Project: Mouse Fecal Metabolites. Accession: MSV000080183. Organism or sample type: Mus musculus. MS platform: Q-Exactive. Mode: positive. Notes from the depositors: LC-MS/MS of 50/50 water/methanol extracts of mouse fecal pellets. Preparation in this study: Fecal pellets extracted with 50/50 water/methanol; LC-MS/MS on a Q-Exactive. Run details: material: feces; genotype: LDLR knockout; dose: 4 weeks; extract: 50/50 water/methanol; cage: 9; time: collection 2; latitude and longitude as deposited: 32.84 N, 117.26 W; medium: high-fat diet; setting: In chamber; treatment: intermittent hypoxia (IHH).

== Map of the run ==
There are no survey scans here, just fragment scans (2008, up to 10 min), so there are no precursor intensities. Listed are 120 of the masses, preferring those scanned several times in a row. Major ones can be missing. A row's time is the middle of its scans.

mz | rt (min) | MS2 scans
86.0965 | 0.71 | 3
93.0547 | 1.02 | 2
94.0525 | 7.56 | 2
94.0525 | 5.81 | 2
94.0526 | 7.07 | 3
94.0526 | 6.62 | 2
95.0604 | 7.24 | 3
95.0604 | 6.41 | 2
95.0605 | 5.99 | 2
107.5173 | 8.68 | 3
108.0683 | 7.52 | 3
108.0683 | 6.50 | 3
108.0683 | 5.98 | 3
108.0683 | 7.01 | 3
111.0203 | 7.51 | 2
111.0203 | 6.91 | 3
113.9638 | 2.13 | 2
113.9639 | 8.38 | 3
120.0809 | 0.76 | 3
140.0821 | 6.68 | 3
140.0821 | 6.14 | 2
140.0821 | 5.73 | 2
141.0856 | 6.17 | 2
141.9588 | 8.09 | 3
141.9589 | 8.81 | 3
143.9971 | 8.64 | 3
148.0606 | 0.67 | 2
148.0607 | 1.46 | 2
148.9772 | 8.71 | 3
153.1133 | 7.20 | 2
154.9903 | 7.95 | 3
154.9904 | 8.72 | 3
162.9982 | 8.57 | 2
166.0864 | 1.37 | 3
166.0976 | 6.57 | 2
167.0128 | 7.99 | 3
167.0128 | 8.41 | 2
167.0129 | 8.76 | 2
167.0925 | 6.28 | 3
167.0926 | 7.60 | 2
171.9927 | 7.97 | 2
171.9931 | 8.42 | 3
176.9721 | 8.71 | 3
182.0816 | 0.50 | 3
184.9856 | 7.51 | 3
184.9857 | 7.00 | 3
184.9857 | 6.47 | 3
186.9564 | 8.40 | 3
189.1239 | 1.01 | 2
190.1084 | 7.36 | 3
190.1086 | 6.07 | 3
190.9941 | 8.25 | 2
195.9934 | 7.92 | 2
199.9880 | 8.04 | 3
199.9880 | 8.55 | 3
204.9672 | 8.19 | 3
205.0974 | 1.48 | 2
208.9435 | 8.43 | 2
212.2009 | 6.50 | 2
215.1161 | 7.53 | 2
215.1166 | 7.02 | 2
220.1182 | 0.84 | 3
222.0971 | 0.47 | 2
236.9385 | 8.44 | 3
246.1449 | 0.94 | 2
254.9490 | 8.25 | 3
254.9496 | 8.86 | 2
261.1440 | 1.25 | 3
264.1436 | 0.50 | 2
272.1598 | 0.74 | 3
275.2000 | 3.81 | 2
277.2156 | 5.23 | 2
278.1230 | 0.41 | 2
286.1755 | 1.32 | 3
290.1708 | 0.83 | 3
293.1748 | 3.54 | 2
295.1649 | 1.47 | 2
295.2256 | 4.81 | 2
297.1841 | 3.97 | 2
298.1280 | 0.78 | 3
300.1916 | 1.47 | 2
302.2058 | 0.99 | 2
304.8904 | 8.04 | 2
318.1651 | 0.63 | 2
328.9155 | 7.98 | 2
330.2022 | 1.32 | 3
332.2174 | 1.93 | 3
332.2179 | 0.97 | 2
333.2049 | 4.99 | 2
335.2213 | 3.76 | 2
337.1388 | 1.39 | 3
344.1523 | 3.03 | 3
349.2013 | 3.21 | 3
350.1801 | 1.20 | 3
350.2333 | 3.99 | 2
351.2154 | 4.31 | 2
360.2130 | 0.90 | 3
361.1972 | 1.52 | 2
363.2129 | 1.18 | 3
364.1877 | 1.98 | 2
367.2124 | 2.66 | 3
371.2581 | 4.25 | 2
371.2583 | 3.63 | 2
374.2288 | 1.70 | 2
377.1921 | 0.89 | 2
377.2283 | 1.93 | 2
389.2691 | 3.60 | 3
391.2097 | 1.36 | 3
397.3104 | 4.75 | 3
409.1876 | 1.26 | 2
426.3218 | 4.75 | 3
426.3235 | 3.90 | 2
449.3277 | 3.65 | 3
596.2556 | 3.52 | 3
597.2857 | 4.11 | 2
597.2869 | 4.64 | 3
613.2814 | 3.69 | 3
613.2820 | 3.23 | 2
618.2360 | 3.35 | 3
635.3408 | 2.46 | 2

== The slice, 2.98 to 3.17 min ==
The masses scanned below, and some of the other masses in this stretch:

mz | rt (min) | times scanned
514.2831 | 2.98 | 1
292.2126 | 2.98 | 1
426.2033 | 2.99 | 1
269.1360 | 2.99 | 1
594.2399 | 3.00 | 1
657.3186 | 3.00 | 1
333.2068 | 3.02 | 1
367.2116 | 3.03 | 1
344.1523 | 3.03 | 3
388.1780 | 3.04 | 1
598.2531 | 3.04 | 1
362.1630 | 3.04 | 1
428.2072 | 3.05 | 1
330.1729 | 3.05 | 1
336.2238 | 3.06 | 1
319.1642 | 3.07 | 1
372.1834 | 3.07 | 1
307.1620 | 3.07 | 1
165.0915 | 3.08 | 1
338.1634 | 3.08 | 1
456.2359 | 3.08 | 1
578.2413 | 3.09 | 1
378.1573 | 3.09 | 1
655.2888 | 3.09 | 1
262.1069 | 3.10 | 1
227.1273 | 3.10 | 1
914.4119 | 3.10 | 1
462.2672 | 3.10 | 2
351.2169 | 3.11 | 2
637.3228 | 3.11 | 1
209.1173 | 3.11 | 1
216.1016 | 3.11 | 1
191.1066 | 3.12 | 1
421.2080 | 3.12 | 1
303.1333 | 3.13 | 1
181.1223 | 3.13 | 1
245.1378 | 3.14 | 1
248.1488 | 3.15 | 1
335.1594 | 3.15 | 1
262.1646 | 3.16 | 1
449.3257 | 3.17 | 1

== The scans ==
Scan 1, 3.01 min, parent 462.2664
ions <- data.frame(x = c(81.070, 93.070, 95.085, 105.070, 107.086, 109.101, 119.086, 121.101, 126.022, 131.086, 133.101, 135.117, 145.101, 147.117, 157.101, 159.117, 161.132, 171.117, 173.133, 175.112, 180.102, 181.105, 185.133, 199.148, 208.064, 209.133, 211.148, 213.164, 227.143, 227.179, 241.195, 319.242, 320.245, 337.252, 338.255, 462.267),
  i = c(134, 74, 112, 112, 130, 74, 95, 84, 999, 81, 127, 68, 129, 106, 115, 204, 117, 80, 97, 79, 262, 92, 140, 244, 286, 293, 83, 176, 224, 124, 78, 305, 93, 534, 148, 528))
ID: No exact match. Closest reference: Taurocholic acid, CC(CCC(=O)NCCS(=O)(=O)O)C1CCC2C3C(O)CC4CC(O)CCC4(C)C3CC(O)C12C ([M+H-2H2O]+ 480.2778), shifted by -18.0106 (-H2O). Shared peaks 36, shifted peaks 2. Ion formula C26H40NO4S+. Treat the relationship as a lead only.
Assigned peaks: 462.267 C26H40NO4S+ precursor; 337.252 C24H33O+; 319.242 C24H31+; 241.195 C18H25+; 227.179 C17H23+; 213.164 C16H21+; 211.148 C16H19+; 209.133 C16H17+; 208.064 C7H14NO4S+; 199.148 C15H19+; 185.133 C14H17+; 173.133 C13H17+; 171.117 C13H15+; 161.132 C12H17+; 159.117 C12H15+; 157.101 C12H13+; 147.117 C11H15+; 145.101 C11H13+; 135.117 C10H15+; 133.101 C10H13+; 131.086 C10H11+; 126.022 C2H8NO3S+; 121.101 C9H13+; 119.086 C9H11+; 109.101 C8H13+; 107.086 C8H11+; 105.070 C8H9+; 95.085 C7H11+; 93.070 C7H9+; 81.070 C6H9+

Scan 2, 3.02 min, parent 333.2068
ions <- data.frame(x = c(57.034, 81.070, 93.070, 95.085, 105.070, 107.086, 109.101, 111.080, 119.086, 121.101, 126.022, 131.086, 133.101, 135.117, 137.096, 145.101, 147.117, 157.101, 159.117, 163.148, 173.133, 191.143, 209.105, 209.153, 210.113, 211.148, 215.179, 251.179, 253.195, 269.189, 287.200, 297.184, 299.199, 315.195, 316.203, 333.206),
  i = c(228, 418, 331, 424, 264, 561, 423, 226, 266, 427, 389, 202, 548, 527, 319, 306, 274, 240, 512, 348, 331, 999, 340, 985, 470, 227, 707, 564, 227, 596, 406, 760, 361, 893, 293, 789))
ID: The ion is C20H29O4+. Confidence 1.00.
Assigned peaks: 333.206 C20H29O4+ precursor; 316.203 C20H28O3+•; 315.195 C20H27O3+ (H2O lost); 297.184 C20H25O2+ (2 H2O lost); 287.200 C19H27O2+ (CH2O2 lost); 269.189 C19H25O+ (CH2O2 + H2O lost); 253.195 C19H25+ (CH4O4 lost); 251.179 C19H23+; 215.179 C16H23+; 211.148 C16H19+; 209.153 C13H21O2+; 191.143 C13H19O+; 173.133 C13H17+; 163.148 C12H19+; 159.117 C12H15+; 157.101 C12H13+; 147.117 C11H15+; 145.101 C11H13+; 137.096 C9H13O+; 135.117 C10H15+; 133.101 C10H13+; 131.086 C10H11+; 121.101 C9H13+; 119.086 C9H11+; 111.080 C7H11O+; 109.101 C8H13+; 107.086 C8H11+; 105.070 C8H9+; 95.085 C7H11+; 93.070 C7H9+; 81.070 C6H9+; 57.034 C3H5O+

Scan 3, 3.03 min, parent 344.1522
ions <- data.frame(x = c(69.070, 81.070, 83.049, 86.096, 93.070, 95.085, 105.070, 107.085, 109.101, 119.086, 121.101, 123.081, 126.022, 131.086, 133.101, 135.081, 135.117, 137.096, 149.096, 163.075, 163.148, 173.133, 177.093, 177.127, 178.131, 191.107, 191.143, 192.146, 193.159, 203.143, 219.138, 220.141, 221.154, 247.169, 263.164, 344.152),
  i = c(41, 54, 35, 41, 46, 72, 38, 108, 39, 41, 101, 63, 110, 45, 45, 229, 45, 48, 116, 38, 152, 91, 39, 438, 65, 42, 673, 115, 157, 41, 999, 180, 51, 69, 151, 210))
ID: C16H26NO5S+; most likely C16H25NO5S as [M+H]+. No structure assigned. Confidence 0.86.
Assigned peaks: 344.152 C16H26NO5S+ precursor; 263.164 C16H23O3+ (H3NO2S lost); 247.169 C16H23O2+ (H3NO3S lost); 221.154 C14H21O2+; 219.138 C14H19O2+; 203.143 C14H19O+; 193.159 C13H21O+; 191.143 C13H19O+; 191.107 C12H15O2+; 177.127 C12H17O+; 173.133 C13H17+; 163.148 C12H19+; 149.096 C10H13O+; 137.096 C9H13O+; 135.117 C10H15+; 135.081 C9H11O+; 133.101 C10H13+; 131.086 C10H11+; 126.022 C2H8NO3S+; 123.081 C8H11O+; 121.101 C9H13+; 119.086 C9H11+; 107.085 C8H11+; 95.085 C7H11+; 93.070 C7H9+; 86.096 C5H12N+; 81.070 C6H9+; 69.070 C5H9+

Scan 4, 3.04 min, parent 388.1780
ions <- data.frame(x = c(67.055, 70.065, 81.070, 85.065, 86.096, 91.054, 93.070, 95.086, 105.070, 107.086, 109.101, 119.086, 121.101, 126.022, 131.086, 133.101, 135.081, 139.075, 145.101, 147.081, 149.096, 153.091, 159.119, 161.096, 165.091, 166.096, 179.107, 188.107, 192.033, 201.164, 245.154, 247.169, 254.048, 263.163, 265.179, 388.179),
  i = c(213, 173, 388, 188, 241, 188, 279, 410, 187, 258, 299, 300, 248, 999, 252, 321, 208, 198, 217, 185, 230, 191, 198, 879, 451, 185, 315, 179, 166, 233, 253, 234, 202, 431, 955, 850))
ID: By mass alone: 145.101 C11H13+, 133.101 C10H13+, 131.086 C10H11+, 121.101 C9H13+, 119.086 C9H11+, 109.101 C8H13+, 107.086 C8H11+, 105.070 C8H9+, 95.086 C7H11+, 93.070 C7H9+, 91.054 C7H7+, 86.096 C5H12N+, 81.070 C6H9+, 70.065 C4H8N+, 67.055 C5H7+. Tentative formulas, best first: C18H30NO6S+, score 0.44.

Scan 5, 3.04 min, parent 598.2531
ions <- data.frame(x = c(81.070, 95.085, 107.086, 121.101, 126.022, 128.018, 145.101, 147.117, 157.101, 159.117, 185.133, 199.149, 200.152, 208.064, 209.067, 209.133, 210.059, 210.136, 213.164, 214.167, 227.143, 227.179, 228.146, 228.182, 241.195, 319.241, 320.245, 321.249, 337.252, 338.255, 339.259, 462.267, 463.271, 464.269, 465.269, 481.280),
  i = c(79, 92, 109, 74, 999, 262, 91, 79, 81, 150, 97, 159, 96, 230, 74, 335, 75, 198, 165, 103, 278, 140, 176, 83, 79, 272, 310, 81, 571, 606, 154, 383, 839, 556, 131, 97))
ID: By mass alone: 159.117 C12H15+, 157.101 C12H13+, 147.117 C11H15+, 145.101 C11H13+, 121.101 C9H13+, 107.086 C8H11+, 95.085 C7H11+, 81.070 C6H9+.

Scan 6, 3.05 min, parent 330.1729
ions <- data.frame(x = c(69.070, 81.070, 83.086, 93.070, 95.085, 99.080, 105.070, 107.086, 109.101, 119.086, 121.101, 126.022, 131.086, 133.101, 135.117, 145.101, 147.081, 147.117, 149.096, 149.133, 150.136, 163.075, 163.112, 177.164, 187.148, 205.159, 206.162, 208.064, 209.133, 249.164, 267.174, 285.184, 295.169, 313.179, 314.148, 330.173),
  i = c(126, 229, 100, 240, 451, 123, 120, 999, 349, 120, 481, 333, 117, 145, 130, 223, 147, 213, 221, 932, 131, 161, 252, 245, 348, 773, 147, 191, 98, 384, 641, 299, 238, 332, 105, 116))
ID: Tentative composition C16H28NO4S+. This scan alone may not settle the call. Confidence 0.76.
Assigned peaks: 330.173 C16H28NO4S+ precursor; 208.064 C7H14NO4S+; 205.159 C14H21O+; 187.148 C14H19+; 177.164 C13H21+; 163.112 C11H15O+; 163.075 C10H11O2+; 149.133 C11H17+; 149.096 C10H13O+; 147.117 C11H15+; 147.081 C10H11O+; 145.101 C11H13+; 135.117 C10H15+; 133.101 C10H13+; 131.086 C10H11+; 126.022 C2H8NO3S+; 121.101 C9H13+; 119.086 C9H11+; 109.101 C8H13+; 107.086 C8H11+; 105.070 C8H9+; 99.080 C6H11O+; 95.085 C7H11+; 93.070 C7H9+; 83.086 C6H11+; 81.070 C6H9+; 69.070 C5H9+

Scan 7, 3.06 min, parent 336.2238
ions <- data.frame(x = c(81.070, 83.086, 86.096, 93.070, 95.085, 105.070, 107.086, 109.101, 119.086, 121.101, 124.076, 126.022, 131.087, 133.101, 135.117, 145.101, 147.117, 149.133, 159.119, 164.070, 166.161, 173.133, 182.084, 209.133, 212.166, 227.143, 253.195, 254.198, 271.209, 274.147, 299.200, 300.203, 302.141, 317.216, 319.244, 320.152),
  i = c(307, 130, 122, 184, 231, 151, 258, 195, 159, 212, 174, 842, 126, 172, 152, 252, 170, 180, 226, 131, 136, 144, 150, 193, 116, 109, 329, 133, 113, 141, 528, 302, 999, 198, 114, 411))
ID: Precursor loses 2 H2O to 300.203. By mass alone: 149.133 C11H17+, 135.117 C10H15+, 133.101 C10H13+, 121.101 C9H13+, 119.086 C9H11+, 109.101 C8H13+, 107.086 C8H11+, 105.070 C8H9+, 95.085 C7H11+, 93.070 C7H9+, 86.096 C5H12N+, 83.086 C6H11+, 81.070 C6H9+.

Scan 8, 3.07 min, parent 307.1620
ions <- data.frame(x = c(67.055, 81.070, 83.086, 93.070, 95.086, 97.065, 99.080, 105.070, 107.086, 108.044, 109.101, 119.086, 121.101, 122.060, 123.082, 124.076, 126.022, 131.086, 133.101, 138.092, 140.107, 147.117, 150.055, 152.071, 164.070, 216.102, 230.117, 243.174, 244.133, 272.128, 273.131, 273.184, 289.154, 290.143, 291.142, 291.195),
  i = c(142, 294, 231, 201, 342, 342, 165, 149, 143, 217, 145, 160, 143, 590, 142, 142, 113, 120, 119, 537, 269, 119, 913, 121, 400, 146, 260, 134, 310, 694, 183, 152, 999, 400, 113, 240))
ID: By mass alone: 147.117 C11H15+, 133.101 C10H13+, 121.101 C9H13+, 119.086 C9H11+, 109.101 C8H13+, 107.086 C8H11+, 105.070 C8H9+, 95.086 C7H11+, 93.070 C7H9+, 83.086 C6H11+, 81.070 C6H9+, 67.055 C5H7+. Tentative formulas, best first: C14H24N2NaO4+, score 0.10.

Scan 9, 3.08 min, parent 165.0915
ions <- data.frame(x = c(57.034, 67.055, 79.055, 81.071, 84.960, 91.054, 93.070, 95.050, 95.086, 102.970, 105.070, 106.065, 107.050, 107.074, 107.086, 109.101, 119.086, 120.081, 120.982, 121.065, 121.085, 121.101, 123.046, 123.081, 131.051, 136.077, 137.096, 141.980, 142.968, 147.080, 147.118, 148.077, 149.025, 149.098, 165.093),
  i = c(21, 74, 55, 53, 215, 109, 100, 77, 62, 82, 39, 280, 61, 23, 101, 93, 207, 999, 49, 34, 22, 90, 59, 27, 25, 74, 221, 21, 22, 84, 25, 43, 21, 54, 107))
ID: Precursor loses CO to 137.096, CH2O2 to 119.086. By mass alone: 121.101 C9H13+, 120.081 C8H10N+, 119.086 C9H11+, 109.101 C8H13+, 107.086 C8H11+, 107.050 C7H7O+, 106.065 C7H8N+, 95.086 C7H11+, 95.050 C6H7O+, 93.070 C7H9+, 91.054 C7H7+, 81.071 C6H9+, 79.055 C6H7+, 67.055 C5H7+.

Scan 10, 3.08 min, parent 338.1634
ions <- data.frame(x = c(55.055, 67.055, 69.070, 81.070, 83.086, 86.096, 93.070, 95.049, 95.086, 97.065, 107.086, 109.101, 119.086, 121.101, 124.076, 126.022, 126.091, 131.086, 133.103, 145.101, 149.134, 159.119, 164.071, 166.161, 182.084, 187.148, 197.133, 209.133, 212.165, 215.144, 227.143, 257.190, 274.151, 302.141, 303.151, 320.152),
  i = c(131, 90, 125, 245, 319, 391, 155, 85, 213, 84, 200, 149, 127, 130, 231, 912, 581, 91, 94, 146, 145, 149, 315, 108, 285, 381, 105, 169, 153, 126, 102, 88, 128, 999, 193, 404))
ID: C14H28NO6S+; most likely C14H27NO6S as [M+H]+. No structure assigned. Confidence 0.91.
Assigned peaks: 320.152 C14H26NO5S+ (H2O lost); 302.141 C14H24NO4S+ (2 H2O lost); 212.165 C12H22NO2+; 182.084 C6H16NO3S+; 164.071 C9H10NO2+; 159.119 C9H19S+; 145.101 C11H13+; 131.086 C10H11+; 126.091 C7H12NO+; 126.022 C2H8NO3S+; 124.076 C7H10NO+; 121.101 C9H13+; 119.086 C9H11+; 109.101 C8H13+; 107.086 C8H11+; 97.065 C6H9O+; 95.086 C7H11+; 95.049 C6H7O+; 93.070 C7H9+; 86.096 C5H12N+; 83.086 C6H11+; 81.070 C6H9+; 69.070 C5H9+; 67.055 C5H7+; 55.055 C4H7+
Ranked candidates for C14H27NO6S [M+H]+: O=C(O)CCCCCCCCCCC(=O)NCCS(=O)(=O)O (in silico), p=0.18; none of these, p=0.82

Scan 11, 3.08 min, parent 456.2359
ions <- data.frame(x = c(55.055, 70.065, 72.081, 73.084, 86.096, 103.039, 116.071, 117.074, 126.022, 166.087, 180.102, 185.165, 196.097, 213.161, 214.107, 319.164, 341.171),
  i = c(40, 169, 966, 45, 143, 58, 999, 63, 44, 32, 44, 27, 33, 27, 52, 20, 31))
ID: By mass alone: 116.071 C5H10NO2+, 103.039 C4H7O3+, 86.096 C5H12N+, 72.081 C4H10N+, 70.065 C4H8N+.

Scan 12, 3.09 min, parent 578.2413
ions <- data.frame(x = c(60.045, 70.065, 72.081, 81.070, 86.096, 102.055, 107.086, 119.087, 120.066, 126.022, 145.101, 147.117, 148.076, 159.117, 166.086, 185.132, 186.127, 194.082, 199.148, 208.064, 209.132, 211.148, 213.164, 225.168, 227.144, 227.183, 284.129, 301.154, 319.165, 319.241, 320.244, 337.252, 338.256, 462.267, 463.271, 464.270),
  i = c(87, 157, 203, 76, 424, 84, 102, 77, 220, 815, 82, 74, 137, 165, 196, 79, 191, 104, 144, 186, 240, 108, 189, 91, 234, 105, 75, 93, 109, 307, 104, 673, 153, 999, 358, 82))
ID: Tentatively 3-Sulfocholyltaurine, CC(CCC(=O)NCCS(=O)(=O)O)C1CCC2C3C(O)CC4CC(OS(=O)(=O)O)CCC4(C)C3CC(O)C12C or a related isomer (C26H45NO10S2, [M+H-H2O]+). Confidence 0.52. Class: Steroids and steroid derivatives.
Assigned peaks: 462.267 C22H40NO9+; 337.252 C24H33O+; 319.241 C24H31+; 284.129 C17H18NO3+; 227.183 C14H27S+; 227.144 C16H19O+; 225.168 C14H25S+; 213.164 C16H21+; 211.148 C16H19+; 209.132 C16H17+; 208.064 C7H14NO4S+; 199.148 C15H19+; 194.082 C10H12NO3+; 186.127 C13H16N+; 185.132 C14H17+; 166.086 C9H12NO2+; 159.117 C12H15+; 148.076 C9H10NO+; 147.117 C11H15+; 145.101 C11H13+; 126.022 C2H8NO3S+; 120.066 C4H10NO3+; 107.086 C8H11+; 102.055 C4H8NO2+; 86.096 C5H12N+; 81.070 C6H9+; 72.081 C4H10N+; 70.065 C4H8N+; 60.045 C2H6NO+
Ranked candidates: 3-Sulfocholyltaurine, CC(CCC(=O)NCCS(=O)(=O)O)C1CCC2C3C(O)CC4CC(OS(=O)(=O)O)CCC4(C)C3CC(O)C12C as [M+H-H2O]+, p=0.20; CC(CCC(=O)NCCS(=O)(=O)O)C1CCC2C3C(OS(=O)(=O)O)CC4CC(O)CCC4(C)C3CC(O)C12C as [M+H-H2O]+, p=0.07; CC(CCC(=O)NCCS(=O)(=O)O)C1CCC2C3C(O)C=C4CC(OS(=O)(=O)O)CCC4(C)C3CCC12C as [M+H]+, p=0.06; none of these, p=0.67

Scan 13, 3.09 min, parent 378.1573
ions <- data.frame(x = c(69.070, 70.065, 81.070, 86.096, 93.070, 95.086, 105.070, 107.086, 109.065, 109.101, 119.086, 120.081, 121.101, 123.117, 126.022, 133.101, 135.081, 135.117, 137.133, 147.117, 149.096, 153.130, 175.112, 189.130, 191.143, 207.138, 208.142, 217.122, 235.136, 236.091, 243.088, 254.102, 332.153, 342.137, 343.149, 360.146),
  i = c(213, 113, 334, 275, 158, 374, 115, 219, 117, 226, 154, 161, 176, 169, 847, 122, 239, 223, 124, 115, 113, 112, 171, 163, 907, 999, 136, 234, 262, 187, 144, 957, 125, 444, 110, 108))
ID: Tentative composition C16H28NO7S+. Confidence 0.52.
Assigned peaks: 360.146 C16H26NO6S+ (H2O lost); 342.137 C16H24NO5S+ (2 H2O lost); 332.153 C15H26NO5S+ (CH2O2 lost); 254.102 C12H16NO5+; 243.088 C11H15O6+; 235.136 C11H23O3S+; 217.122 C14H17O2+; 207.138 C13H19O2+; 191.143 C13H19O+; 189.130 C10H21OS+; 175.112 C12H15O+; 149.096 C10H13O+; 147.117 C11H15+; 137.133 C10H17+; 135.117 C10H15+; 135.081 C9H11O+; 133.101 C10H13+; 126.022 C2H8NO3S+; 123.117 C9H15+; 121.101 C9H13+; 120.081 C8H10N+; 119.086 C9H11+; 109.101 C8H13+; 109.065 C7H9O+; 107.086 C8H11+; 105.070 C8H9+; 95.086 C7H11+; 93.070 C7H9+; 86.096 C5H12N+; 81.070 C6H9+; 70.065 C4H8N+; 69.070 C5H9+

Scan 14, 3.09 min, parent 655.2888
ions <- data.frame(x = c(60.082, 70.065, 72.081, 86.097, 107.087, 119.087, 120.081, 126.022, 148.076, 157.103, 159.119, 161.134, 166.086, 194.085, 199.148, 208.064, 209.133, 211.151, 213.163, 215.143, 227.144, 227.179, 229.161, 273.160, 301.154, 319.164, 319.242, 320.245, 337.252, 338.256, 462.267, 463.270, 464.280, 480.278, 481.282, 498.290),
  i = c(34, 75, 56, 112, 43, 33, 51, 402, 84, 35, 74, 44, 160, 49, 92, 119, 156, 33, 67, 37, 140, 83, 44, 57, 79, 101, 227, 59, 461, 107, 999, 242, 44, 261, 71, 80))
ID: C28H51N2O11S2+; most likely C28H47NO11S2 as [M+NH4]+. No structure assigned. Confidence 0.74.
Assigned peaks: 319.164 C17H23N2O4+; 301.154 C17H21N2O3+; 273.160 C16H21N2O2+; 229.161 C13H25OS+; 227.179 C17H23+; 227.144 C16H19O+; 213.163 C16H21+; 208.064 C7H14NO4S+; 199.148 C15H19+; 194.085 C7H16NO3S+; 166.086 C9H12NO2+; 148.076 C9H10NO+; 126.022 C2H8NO3S+; 120.081 C8H10N+; 107.087 C8H11+; 86.097 C5H12N+; 72.081 C4H10N+; 70.065 C4H8N+

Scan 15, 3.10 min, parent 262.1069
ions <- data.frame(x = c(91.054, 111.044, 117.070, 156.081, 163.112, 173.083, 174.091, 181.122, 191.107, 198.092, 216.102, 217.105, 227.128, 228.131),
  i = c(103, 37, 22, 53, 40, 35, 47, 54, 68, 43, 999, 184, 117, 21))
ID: C14H16NO4+; most likely C14H15NO4 as [M+H]+. No structure assigned. Confidence 0.97.
Assigned peaks: 216.102 C13H14NO2+ (CH2O2 lost); 198.092 C13H12NO+ (CH2O2 + H2O lost); 191.107 C12H15O2+ (C2HNO2 lost); 174.091 C11H12NO+ (C3H4O3 lost); 156.081 C11H10N+; 91.054 C7H7+

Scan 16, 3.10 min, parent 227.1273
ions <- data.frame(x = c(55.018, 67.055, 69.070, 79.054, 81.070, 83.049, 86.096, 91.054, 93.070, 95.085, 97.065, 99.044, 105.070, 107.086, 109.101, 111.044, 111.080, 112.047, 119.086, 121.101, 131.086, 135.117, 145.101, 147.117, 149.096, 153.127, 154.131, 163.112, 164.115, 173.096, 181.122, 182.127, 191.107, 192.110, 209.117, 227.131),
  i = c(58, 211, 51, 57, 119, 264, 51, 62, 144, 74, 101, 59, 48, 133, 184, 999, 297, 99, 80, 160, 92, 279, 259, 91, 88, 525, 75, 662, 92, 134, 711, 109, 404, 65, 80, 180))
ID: The ion is C12H19O4+. May be an in-source fragment. Confidence 1.00.
Assigned peaks: 209.117 C12H17O3+ (H2O lost); 191.107 C12H15O2+ (2 H2O lost); 181.122 C11H17O2+ (CH2O2 lost); 173.096 C12H13O+ (3 H2O lost); 163.112 C11H15O+ (CH2O2 + H2O lost); 153.127 C10H17O+ (C2H2O3 lost); 149.096 C10H13O+ (C2H6O3 lost); 147.117 C11H15+ (CH4O4 lost); 145.101 C11H13+; 135.117 C10H15+ (C2H4O4 lost); 131.086 C10H11+; 121.101 C9H13+; 119.086 C9H11+; 111.080 C7H11O+; 111.044 C6H7O2+; 109.101 C8H13+; 107.086 C8H11+; 105.070 C8H9+; 99.044 C5H7O2+; 97.065 C6H9O+; 95.085 C7H11+; 93.070 C7H9+; 91.054 C7H7+; 83.049 C5H7O+; 81.070 C6H9+; 79.054 C6H7+; 69.070 C5H9+; 67.055 C5H7+; 55.018 C3H3O+

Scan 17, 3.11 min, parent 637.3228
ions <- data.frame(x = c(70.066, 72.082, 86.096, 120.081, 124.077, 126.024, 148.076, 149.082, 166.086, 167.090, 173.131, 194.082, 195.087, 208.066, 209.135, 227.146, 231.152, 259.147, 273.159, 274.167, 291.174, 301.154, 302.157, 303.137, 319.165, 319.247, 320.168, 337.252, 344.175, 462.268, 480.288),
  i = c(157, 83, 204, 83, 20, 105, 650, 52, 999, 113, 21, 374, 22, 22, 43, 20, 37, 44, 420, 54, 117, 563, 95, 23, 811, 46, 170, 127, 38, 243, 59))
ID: Tentative composition C34H45N4O8+. Confidence 0.51.
Assigned peaks: 337.252 C24H33O+; 319.165 C17H23N2O4+; 301.154 C17H21N2O3+; 291.174 C21H23O+; 273.159 C16H21N2O2+; 259.147 C20H19+; 194.082 C10H12NO3+; 166.086 C9H12NO2+; 149.082 C7H9N4+; 148.076 C9H10NO+; 120.081 C8H10N+; 86.096 C5H12N+; 72.082 C4H10N+; 70.066 C4H8N+

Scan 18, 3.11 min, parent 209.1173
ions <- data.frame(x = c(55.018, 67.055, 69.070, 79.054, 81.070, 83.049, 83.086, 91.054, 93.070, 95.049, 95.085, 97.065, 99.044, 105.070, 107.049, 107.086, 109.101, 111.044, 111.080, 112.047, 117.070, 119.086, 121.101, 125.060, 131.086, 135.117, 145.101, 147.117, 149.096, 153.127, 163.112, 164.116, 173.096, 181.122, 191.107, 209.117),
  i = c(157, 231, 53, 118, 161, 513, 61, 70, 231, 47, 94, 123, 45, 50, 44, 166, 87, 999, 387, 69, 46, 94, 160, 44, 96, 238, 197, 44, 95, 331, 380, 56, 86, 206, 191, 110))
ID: The ion is C12H17O3+. May be an in-source fragment. Confidence 1.00.
Assigned peaks: 209.117 C12H17O3+ precursor; 191.107 C12H15O2+ (H2O lost); 181.122 C11H17O2+ (CO lost); 173.096 C12H13O+ (2 H2O lost); 163.112 C11H15O+ (CH2O2 lost); 153.127 C10H17O+ (C2O2 lost); 149.096 C10H13O+ (C2H4O2 lost); 147.117 C11H15+ (CH2O3 lost); 145.101 C11H13+ (CH2O2 + H2O lost); 135.117 C10H15+ (C2H2O3 lost); 131.086 C10H11+ (C2H6O3 lost); 125.060 C7H9O2+ (C5H8O lost); 121.101 C9H13+ (C3H4O3 lost); 119.086 C9H11+ (C3H6O3 lost); 117.070 C9H9+ (C3H8O3 lost); 111.080 C7H11O+ (C5H6O2 lost); 111.044 C6H7O2+ (C6H10O lost); 109.101 C8H13+; 107.086 C8H11+; 107.049 C7H7O+; 105.070 C8H9+; 99.044 C5H7O2+; 97.065 C6H9O+; 95.085 C7H11+; 95.049 C6H7O+; 93.070 C7H9+; 91.054 C7H7+; 83.086 C6H11+; 83.049 C5H7O+; 81.070 C6H9+; 79.054 C6H7+; 69.070 C5H9+; 67.055 C5H7+; 55.018 C3H3O+

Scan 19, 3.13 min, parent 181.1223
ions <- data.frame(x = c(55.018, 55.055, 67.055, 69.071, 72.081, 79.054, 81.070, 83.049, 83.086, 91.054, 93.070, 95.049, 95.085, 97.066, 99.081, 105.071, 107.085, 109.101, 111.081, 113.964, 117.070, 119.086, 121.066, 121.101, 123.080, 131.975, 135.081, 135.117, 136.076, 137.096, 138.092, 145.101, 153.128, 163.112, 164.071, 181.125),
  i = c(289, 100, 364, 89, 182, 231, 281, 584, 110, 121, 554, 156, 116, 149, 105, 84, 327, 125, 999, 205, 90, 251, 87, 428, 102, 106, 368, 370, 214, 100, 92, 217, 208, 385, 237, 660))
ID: Precursor loses H2O to 163.112, CH2O2 to 135.117, C2H6O to 135.081, C2H4O2 to 121.101. By mass alone: 138.092 C8H12NO+, 135.117 C10H15+, 121.101 C9H13+, 119.086 C9H11+, 109.101 C8H13+, 107.085 C8H11+, 105.071 C8H9+, 97.066 C6H9O+, 95.085 C7H11+, 93.070 C7H9+, 91.054 C7H7+, 83.086 C6H11+, 81.070 C6H9+, 79.054 C6H7+, 72.081 C4H10N+, 69.071 C5H9+, 67.055 C5H7+, 55.055 C4H7+, 55.018 C3H3O+.

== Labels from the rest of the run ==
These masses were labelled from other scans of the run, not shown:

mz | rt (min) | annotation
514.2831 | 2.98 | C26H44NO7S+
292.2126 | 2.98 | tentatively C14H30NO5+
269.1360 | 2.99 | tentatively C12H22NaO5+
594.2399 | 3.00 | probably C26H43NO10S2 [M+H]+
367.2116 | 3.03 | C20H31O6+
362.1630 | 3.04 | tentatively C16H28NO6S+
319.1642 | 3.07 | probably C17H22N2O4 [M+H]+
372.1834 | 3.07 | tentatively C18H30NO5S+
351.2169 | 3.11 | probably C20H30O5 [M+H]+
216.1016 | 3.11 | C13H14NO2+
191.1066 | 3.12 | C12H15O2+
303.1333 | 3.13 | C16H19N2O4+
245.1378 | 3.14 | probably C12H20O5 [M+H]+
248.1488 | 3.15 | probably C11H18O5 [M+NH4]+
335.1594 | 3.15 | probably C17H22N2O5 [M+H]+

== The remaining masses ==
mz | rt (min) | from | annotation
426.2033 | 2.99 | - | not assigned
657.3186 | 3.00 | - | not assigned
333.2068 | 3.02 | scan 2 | C20H29O4+
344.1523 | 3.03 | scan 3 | probably C16H25NO5S [M+H]+
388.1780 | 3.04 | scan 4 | not assigned
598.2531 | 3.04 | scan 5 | not assigned
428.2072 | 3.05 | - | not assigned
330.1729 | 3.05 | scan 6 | tentatively C16H28NO4S+
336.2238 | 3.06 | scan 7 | not assigned
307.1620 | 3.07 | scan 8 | not assigned
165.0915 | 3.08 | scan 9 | not assigned
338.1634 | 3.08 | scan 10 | probably C14H27NO6S [M+H]+
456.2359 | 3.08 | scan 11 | not assigned
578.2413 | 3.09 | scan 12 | tentatively 3-Sulfocholyltaurine or an isomer, C26H45NO10S2 [M+H-H2O]+
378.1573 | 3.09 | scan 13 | tentatively C16H28NO7S+
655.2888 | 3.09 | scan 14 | probably C28H47NO11S2 [M+NH4]+
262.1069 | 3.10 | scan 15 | probably C14H15NO4 [M+H]+
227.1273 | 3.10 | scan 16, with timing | probably [M+H-H2O]+ of the molecule that gives 245.1378 (C12H20O5)
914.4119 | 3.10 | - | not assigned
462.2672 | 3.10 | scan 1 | C26H40NO4S+
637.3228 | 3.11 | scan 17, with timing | probably [2M+H]+ of the molecule that gives 319.1642 (C17H22N2O4)
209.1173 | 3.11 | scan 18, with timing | probably [M+H-2H2O]+ of the molecule that gives 245.1378 (C12H20O5)
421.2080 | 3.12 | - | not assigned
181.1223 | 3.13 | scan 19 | not assigned
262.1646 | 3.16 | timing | probably [M+NH4]+ of the molecule that gives 245.1378 (C12H20O5)
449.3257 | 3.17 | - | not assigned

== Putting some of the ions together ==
- At 3.07 min, 2 masses probably come from one molecule, C17H22N2O4: 319.1642 [M+H]+ and 637.3228 [2M+H]+.
- At 3.14 min, 4 masses probably come from one molecule, C12H20O5: 245.1378 [M+H]+, 262.1646 [M+NH4]+, 227.1273 [M+H-H2O]+ and 209.1173 [M+H-2H2O]+.